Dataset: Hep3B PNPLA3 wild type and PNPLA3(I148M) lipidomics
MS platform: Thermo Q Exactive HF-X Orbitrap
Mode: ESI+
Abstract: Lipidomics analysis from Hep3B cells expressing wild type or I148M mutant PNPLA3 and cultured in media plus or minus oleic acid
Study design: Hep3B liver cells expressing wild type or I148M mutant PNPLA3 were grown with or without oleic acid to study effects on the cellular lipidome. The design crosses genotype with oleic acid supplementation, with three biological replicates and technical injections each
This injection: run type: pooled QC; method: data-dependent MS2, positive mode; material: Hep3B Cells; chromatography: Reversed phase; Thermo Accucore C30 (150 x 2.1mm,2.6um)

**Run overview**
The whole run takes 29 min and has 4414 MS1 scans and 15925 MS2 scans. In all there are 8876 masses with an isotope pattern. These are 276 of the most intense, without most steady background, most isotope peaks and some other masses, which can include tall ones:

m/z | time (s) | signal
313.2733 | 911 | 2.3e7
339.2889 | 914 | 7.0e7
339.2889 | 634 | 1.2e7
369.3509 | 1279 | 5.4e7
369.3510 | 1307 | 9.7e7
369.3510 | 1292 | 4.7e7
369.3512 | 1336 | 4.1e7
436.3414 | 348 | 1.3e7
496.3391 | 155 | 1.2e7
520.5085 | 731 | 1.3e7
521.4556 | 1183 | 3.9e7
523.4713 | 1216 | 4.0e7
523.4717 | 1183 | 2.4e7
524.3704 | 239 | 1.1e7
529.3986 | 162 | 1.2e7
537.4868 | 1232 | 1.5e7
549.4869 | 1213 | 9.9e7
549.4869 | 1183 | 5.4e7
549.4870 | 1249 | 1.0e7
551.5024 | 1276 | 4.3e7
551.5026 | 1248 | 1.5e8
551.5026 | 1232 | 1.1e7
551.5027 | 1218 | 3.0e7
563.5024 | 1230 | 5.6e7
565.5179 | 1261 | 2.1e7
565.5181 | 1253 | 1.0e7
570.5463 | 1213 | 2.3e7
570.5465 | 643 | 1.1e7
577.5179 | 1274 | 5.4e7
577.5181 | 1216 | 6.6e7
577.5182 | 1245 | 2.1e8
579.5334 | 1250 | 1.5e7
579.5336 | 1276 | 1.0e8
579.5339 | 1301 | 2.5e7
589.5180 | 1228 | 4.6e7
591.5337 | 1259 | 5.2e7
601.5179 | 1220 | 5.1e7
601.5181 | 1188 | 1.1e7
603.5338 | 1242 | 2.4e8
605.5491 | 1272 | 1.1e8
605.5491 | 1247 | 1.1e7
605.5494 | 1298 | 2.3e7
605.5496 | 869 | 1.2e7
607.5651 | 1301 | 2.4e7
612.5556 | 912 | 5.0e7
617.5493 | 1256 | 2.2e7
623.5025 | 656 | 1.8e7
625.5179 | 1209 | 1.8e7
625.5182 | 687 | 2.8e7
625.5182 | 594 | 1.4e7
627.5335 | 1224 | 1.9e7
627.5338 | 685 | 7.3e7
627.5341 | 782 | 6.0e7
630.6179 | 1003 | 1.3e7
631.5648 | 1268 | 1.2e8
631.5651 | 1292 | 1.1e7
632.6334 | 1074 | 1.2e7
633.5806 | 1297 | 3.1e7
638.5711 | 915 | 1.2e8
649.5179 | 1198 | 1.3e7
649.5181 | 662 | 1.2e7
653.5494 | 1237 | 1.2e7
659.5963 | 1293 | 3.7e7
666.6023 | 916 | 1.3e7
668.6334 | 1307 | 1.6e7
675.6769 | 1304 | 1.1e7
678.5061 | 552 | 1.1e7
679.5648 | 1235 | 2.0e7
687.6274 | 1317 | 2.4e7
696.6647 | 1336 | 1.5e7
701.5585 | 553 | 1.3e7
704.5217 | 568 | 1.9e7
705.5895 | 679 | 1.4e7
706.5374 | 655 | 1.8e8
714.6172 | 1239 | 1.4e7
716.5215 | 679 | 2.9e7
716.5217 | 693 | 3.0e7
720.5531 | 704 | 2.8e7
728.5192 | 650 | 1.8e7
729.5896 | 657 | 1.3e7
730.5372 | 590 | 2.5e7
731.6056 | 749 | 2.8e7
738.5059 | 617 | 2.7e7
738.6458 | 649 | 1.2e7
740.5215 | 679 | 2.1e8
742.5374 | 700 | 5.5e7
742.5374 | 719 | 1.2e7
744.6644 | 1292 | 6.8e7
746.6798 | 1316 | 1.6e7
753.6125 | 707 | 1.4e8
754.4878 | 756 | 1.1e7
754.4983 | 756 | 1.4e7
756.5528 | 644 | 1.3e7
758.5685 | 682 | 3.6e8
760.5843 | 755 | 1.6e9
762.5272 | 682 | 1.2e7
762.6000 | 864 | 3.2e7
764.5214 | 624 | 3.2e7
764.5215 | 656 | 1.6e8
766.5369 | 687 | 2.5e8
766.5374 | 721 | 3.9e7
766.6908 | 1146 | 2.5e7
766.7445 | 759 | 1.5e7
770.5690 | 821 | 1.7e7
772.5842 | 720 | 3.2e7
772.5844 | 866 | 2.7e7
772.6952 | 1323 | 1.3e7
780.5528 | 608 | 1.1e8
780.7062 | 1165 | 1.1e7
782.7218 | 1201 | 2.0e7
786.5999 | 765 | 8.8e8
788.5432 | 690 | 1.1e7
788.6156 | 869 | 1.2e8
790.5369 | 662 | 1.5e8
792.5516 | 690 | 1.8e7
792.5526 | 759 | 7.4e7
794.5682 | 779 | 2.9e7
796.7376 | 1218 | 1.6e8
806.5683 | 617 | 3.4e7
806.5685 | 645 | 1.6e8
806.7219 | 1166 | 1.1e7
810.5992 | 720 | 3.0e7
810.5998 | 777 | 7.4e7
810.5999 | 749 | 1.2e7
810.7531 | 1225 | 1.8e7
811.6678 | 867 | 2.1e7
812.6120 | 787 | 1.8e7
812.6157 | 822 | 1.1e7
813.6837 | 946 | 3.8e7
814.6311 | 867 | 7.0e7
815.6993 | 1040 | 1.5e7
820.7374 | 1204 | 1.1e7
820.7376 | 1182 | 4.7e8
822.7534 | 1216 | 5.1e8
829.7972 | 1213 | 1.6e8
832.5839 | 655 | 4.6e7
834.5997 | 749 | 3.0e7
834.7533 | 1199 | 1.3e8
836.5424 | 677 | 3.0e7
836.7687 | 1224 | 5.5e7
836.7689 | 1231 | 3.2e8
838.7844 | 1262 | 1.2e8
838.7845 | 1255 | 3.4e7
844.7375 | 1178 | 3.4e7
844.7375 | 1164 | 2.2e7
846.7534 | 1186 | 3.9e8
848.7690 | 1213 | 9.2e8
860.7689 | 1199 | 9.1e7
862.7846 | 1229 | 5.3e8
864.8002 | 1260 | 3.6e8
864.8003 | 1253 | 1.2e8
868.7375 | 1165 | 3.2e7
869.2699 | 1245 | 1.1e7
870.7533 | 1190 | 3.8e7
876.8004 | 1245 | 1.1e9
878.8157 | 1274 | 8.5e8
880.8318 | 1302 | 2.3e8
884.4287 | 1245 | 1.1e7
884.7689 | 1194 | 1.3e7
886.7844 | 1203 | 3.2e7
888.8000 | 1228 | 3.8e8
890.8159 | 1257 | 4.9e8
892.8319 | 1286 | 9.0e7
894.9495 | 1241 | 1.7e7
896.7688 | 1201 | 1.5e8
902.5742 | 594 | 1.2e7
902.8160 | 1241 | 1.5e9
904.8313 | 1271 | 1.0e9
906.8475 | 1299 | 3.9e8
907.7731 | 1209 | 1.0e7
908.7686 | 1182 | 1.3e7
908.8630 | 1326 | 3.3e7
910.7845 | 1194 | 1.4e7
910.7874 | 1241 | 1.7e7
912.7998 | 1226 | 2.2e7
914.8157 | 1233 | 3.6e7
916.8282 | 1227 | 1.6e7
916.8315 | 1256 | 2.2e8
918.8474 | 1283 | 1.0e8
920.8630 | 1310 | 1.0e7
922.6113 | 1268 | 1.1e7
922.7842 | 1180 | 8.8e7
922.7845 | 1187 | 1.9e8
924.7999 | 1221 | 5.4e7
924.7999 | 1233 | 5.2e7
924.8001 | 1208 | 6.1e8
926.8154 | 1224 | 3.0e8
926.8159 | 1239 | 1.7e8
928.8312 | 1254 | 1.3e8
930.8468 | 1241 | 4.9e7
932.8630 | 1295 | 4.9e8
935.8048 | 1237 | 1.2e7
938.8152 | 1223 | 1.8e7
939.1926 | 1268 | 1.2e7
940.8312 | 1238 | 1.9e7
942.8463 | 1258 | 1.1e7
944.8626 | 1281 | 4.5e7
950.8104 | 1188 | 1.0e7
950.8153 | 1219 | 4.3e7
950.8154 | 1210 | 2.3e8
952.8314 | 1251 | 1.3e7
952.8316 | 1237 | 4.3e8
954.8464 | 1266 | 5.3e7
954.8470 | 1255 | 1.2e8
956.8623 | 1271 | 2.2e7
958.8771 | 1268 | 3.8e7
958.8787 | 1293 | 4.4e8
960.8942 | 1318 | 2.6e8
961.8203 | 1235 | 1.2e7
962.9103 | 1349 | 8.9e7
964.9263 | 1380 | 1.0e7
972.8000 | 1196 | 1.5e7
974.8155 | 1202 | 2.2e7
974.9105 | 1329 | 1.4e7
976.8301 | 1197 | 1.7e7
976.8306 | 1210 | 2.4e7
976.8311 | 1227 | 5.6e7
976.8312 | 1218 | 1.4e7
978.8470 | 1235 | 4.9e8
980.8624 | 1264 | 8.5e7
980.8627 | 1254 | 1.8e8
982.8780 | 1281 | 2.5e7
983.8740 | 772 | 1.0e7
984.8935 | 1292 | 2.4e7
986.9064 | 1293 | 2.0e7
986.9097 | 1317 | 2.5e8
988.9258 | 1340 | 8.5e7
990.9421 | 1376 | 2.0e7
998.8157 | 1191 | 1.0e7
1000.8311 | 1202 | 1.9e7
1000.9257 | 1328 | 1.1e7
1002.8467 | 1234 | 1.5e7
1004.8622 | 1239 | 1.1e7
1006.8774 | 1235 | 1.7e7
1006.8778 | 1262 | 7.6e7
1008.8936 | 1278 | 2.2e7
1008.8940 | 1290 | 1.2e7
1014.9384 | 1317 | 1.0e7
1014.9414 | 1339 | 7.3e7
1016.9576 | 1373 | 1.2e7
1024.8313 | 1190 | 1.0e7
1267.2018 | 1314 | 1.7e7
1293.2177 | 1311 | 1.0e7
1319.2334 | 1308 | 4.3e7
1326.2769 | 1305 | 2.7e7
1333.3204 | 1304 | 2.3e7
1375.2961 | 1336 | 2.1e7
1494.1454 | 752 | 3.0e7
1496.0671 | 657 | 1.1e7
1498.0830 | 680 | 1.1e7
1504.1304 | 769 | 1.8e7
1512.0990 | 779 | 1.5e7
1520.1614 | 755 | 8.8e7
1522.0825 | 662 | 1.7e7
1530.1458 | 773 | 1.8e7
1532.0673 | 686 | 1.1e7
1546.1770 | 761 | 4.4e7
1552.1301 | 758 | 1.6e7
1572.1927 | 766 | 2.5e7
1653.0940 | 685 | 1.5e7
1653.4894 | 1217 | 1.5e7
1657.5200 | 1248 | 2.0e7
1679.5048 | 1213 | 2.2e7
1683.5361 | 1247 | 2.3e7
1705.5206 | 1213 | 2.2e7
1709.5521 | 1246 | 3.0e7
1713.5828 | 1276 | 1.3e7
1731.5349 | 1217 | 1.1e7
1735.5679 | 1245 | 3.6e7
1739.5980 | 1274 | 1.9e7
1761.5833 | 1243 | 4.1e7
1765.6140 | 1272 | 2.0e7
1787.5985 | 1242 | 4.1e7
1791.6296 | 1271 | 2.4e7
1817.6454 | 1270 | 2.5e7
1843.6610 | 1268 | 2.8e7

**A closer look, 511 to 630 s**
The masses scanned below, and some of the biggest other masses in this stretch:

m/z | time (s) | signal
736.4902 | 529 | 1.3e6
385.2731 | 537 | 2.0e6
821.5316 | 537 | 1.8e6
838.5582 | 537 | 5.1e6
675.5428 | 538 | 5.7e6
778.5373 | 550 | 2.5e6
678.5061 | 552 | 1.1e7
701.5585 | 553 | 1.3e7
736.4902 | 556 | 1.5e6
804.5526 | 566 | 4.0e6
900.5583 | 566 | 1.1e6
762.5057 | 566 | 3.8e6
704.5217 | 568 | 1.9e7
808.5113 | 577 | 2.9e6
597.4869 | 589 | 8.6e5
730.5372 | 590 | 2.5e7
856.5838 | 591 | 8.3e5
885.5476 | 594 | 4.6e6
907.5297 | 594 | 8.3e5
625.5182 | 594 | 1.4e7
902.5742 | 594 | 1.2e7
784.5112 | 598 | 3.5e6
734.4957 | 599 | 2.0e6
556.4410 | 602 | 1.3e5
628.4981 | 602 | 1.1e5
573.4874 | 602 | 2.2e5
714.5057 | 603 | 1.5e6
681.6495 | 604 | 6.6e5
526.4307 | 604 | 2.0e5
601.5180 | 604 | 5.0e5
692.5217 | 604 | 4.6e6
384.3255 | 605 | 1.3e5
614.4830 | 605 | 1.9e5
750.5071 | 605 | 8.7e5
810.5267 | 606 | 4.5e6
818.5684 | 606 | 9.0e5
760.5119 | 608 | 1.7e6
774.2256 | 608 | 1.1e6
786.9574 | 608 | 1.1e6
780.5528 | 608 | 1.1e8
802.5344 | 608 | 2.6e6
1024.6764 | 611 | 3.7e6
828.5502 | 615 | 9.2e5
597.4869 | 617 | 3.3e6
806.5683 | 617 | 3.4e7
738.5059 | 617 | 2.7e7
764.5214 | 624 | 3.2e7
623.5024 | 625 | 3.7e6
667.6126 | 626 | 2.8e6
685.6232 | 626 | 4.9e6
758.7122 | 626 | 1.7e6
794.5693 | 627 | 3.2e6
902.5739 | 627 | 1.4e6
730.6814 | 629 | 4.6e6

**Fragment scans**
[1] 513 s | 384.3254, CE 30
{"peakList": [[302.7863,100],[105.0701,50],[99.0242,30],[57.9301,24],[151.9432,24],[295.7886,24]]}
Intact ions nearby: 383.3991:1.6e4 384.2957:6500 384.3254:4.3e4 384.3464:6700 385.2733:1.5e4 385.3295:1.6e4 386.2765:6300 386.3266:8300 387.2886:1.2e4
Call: Best ion formula, uncertain: C26H42NO+. Some main peaks are unassigned, so the spectrum may be mixed.

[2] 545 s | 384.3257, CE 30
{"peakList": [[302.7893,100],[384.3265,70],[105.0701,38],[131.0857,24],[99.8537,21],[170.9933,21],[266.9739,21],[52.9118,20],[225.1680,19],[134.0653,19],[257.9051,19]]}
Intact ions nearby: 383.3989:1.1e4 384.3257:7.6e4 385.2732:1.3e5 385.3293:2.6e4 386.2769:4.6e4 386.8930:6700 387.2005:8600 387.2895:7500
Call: No annotation.

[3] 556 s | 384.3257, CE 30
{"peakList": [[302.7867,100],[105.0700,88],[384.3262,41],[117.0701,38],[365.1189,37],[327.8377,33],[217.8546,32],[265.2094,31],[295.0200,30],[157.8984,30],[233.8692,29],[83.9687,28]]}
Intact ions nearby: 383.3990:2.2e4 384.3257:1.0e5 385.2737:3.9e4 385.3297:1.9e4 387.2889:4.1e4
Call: Best ion formula, uncertain: C26H42NO+. Some main peaks are unassigned, so the spectrum may be mixed.

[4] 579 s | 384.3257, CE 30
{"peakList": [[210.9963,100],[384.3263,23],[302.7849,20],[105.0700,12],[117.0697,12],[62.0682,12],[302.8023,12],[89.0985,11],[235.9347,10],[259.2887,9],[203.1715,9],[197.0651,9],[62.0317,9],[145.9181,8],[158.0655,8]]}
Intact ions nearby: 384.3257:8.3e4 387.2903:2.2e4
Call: Unknown.

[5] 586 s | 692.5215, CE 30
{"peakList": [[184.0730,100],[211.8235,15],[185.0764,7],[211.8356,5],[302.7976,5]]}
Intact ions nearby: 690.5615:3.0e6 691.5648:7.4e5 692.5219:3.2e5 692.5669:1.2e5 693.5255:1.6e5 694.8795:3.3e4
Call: phosphatidylcholine; PC 29:0; C37H74NO8P; [M+H]+. Only the total of carbons and double bonds is known.
Peak assignments:
  184.0730: C5H15NO4P+

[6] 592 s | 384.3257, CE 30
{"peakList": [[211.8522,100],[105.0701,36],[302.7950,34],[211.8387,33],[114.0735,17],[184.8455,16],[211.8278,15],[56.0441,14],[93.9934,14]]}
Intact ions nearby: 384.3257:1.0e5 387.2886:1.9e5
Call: The ion is C26H42NO+. Possibly formed in the source. Some main peaks are unassigned, so the spectrum may be mixed.

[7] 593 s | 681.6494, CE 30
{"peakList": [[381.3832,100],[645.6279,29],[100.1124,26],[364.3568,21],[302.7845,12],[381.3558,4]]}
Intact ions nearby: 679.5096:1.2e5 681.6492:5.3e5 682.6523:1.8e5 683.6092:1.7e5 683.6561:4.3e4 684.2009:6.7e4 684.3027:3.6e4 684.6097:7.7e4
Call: The ion is C42H85N2O4+.

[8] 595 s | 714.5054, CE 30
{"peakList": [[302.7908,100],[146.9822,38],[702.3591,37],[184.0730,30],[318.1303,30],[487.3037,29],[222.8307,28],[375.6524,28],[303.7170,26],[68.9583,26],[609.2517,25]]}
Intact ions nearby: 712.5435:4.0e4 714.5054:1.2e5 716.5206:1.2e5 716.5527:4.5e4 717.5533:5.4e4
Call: Elutes with scan 5, and together they fit one molecule, C37H74NO8P, as [M+H]+ there and [M+Na]+ here. So this ion is probably C37H74NNaO8P+.

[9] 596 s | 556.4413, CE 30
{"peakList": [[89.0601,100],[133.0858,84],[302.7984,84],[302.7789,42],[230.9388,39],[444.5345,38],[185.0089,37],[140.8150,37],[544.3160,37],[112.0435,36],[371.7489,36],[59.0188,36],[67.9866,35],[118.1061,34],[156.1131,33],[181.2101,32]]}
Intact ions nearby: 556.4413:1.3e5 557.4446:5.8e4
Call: [M+NH4]+ of C28H58O9; a weak lead is Octaethylene glycol monododecyl ether, CCCCCCCCCCCCOCCOCCOCCOCCOCCOCCOCCOCCO or something close to it. Some main peaks are unassigned, so the spectrum may be mixed.

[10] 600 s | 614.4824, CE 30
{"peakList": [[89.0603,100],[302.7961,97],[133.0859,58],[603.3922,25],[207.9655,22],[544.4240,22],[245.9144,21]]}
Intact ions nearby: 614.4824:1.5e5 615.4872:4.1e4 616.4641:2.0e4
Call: Best ion formula, uncertain: C31H68NO10+.

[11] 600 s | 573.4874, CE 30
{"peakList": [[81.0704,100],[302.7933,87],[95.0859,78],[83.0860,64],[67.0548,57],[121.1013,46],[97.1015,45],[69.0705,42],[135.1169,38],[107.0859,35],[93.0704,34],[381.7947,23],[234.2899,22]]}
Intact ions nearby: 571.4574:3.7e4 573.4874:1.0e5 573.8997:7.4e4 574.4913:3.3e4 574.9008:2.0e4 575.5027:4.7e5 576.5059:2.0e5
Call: Best ion formula, uncertain: C37H65O4+. The call may need more than this one scan.
Peak assignments:
  135.1169: C10H15+
  121.1013: C9H13+
  107.0859: C8H11+
  97.1015: C7H13+
  95.0859: C7H11+
  93.0704: C7H9+
  83.0860: C6H11+
  81.0704: C6H9+
  69.0705: C5H9+
  67.0548: C5H7+

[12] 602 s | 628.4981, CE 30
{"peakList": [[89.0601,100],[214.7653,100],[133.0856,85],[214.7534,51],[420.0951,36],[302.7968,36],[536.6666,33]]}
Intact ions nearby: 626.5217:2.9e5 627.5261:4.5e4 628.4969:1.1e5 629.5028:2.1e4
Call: Best ion formula, uncertain: C32H70NO10+. Some main peaks are unassigned, so the spectrum may be mixed.

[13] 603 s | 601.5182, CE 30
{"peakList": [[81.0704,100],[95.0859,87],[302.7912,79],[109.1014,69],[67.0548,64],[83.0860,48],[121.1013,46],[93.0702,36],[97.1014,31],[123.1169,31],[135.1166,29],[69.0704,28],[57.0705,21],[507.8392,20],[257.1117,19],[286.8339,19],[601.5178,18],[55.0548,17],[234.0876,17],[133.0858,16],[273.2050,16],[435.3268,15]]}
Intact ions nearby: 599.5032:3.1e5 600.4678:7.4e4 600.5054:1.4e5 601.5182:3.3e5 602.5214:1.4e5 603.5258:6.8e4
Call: Best ion formula, uncertain: C39H69O4+.
Peak assignments:
  601.5178: C39H69O4+ (precursor)
  135.1166: C10H15+
  123.1169: C9H15+
  121.1013: C9H13+
  109.1014: C8H13+
  97.1014: C7H13+
  95.0859: C7H11+
  93.0702: C7H9+
  83.0860: C6H11+
  81.0704: C6H9+
  69.0704: C5H9+
  67.0548: C5H7+
  57.0705: C4H9+
  55.0548: C4H7+

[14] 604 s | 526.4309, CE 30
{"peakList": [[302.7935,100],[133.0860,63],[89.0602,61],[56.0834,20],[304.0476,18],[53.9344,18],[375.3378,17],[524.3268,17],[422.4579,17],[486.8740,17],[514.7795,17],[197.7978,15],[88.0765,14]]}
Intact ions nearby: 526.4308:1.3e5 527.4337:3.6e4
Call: No annotation.

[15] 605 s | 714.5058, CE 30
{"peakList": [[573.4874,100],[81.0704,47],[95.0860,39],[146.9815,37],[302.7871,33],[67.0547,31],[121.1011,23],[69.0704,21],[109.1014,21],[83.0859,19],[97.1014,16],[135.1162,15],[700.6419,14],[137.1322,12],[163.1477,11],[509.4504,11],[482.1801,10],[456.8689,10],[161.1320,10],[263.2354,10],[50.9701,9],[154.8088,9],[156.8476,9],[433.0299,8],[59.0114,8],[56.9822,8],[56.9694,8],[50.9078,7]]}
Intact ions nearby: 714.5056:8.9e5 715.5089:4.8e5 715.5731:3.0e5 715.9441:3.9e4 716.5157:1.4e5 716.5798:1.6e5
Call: This mass peaks at the same time as that of scan 5, and together they fit one molecule, C37H74NO8P, as [M+H]+ there and [M+Na]+ here. Going by this scan only: The ion is C39H73NO8P+.
Peak assignments:
  573.4874: C37H65O4+ (loss of C2H8NO4P)
  163.1477: C12H19+
  161.1320: C12H17+
  137.1322: C10H17+
  135.1162: C10H15+
  121.1011: C9H13+
  109.1014: C8H13+
  97.1014: C7H13+
  95.0860: C7H11+
  83.0859: C6H11+
  81.0704: C6H9+
  69.0704: C5H9+
  67.0547: C5H7+

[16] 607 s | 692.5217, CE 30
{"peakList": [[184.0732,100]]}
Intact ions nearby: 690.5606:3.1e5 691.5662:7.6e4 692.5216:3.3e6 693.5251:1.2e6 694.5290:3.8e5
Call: Lipid PC 29:0 (C37H74NO8P, [M+H]+); chains and positions are not fixed.
Peak assignments:
  184.0732: C5H15NO4P+

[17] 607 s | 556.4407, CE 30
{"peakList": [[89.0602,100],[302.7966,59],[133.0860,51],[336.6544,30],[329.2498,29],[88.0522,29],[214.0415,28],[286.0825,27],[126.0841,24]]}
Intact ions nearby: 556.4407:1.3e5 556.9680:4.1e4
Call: Likely formula C28H58O9 ([M+NH4]+, ion C28H62NO9+).

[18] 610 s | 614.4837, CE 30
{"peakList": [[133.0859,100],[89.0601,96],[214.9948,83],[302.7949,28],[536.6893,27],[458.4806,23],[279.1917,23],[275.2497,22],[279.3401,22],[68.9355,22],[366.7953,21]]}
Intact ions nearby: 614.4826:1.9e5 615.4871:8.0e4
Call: No confident match or formula.

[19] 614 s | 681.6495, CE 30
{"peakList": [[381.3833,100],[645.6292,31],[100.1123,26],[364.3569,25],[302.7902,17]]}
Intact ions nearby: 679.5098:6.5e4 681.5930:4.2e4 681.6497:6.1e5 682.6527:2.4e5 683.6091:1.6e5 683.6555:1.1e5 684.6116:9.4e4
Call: The ion is C42H85N2O4+.

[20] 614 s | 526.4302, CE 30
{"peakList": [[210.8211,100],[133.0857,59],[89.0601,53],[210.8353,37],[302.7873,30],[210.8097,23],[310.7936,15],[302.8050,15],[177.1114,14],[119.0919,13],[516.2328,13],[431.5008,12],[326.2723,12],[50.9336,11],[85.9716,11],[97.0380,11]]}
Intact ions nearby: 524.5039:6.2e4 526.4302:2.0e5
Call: Best ion formula, uncertain: C27H60NO8+. The call may need more than this one scan. Some main peaks are unassigned, so the spectrum may be mixed.

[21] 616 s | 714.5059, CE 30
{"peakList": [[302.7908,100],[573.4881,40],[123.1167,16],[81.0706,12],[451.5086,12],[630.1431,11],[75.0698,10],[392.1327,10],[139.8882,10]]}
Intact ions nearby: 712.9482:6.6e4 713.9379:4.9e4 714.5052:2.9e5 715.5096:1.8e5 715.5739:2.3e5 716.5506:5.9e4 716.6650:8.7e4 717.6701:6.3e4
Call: This mass peaks at the same time as that of scan 5, and the two masses fit one molecule, C37H74NO8P, as [M+H]+ there and [M+Na]+ here. So this ion is probably C37H74NNaO8P+.

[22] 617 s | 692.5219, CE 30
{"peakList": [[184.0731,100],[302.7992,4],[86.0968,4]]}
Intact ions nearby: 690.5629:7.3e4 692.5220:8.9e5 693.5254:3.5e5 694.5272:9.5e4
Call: PC 29:0, C37H74NO8P, [M+H]+; phosphatidylcholine by its class-specific fragments.
Peak assignments:
  184.0731: C5H15NO4P+
  86.0968: C5H12N+

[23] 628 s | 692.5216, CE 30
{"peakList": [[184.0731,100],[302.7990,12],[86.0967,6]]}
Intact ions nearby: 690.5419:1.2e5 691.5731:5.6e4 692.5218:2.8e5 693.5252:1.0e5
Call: [M+H]+ of PC 29:0, C37H74NO8P (rule-based lipid annotation).
Peak assignments:
  184.0731: C5H15NO4P+
  86.0967: C5H12N+

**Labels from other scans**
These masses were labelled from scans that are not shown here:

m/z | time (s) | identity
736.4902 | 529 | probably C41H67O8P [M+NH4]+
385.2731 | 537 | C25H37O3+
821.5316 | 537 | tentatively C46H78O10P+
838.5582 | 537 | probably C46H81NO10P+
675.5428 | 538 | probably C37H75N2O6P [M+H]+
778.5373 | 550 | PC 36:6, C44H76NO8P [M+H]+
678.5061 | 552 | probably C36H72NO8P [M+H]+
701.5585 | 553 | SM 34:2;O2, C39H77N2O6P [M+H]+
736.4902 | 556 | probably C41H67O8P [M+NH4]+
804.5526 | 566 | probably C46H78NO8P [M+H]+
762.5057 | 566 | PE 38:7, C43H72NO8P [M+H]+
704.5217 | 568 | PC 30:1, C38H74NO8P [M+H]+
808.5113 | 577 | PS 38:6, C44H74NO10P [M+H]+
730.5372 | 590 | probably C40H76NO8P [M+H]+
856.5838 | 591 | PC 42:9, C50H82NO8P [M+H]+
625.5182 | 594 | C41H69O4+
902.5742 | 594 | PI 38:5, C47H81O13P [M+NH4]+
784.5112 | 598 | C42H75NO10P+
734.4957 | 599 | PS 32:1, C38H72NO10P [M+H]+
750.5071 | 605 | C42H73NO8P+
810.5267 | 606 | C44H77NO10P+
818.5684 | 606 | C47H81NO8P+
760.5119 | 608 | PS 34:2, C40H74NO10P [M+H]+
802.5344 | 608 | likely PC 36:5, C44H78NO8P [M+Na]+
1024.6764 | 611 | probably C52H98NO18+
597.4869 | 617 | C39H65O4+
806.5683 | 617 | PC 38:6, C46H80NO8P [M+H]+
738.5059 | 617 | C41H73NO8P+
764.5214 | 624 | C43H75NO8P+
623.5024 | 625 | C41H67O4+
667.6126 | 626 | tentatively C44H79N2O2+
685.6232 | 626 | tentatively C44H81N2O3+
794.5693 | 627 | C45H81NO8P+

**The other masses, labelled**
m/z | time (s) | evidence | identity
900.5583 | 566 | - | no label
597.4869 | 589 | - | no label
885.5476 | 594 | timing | probably [M+H]+ of the molecule that gives 902.5742 (PI 38:5)
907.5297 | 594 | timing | probably [M+Na]+ of the molecule that gives 902.5742 (PI 38:5)
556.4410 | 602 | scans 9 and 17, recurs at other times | tentatively Octaethylene glycol monododecyl ether or an isomer, C28H58O9 [M+NH4]+ (the spectrum may be mixed), usually a lab contaminant (perhaps background, or a peak's tail)
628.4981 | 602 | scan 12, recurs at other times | tentatively C32H70NO10+ (the spectrum may be mixed) (perhaps background, or a peak's tail)
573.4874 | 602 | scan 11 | tentatively C37H65O4+
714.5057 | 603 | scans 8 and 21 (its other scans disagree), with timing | probably [M+Na]+ of the molecule that gives 692.5217 (PC 29:0)
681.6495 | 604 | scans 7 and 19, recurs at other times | probably C42H85N2O4+ (perhaps background, or a peak's tail)
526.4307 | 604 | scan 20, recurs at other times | tentatively C27H60NO8+ (the spectrum may be mixed) (perhaps background, or a peak's tail)
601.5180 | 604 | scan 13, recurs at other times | tentatively C39H69O4+ (perhaps background, or a peak's tail)
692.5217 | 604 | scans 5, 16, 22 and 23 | PC 29:0, C37H74NO8P [M+H]+
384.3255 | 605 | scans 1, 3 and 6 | tentatively C26H42NO+ (the spectrum may be mixed)
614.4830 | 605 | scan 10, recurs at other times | tentatively C31H68NO10+ (perhaps background, or a peak's tail)
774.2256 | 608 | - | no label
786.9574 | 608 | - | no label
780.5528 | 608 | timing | probably [M+H]+ of the molecule that gives 802.5344 (likely PC 36:5)
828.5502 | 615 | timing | probably [M+Na]+ of the molecule that gives 806.5683 (PC 38:6)
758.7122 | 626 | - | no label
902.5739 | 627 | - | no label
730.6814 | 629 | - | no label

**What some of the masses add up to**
- At 594 s, 3 masses probably come from one molecule, PI 38:5 (C47H81O13P): 902.5742 [M+NH4]+, 885.5476 [M+H]+ and 907.5297 [M+Na]+.
- At 604 s, 2 masses probably come from one molecule, PC 29:0 (C37H74NO8P): 692.5217 [M+H]+ and 714.5057 [M+Na]+.
- At 608 s, 2 masses probably come from one molecule, likely PC 36:5 (C44H78NO8P): 802.5344 [M+Na]+ and 780.5528 [M+H]+.
- At 617 s, 2 masses probably come from one molecule, PC 38:6 (C46H80NO8P): 806.5683 [M+H]+ and 828.5502 [M+Na]+.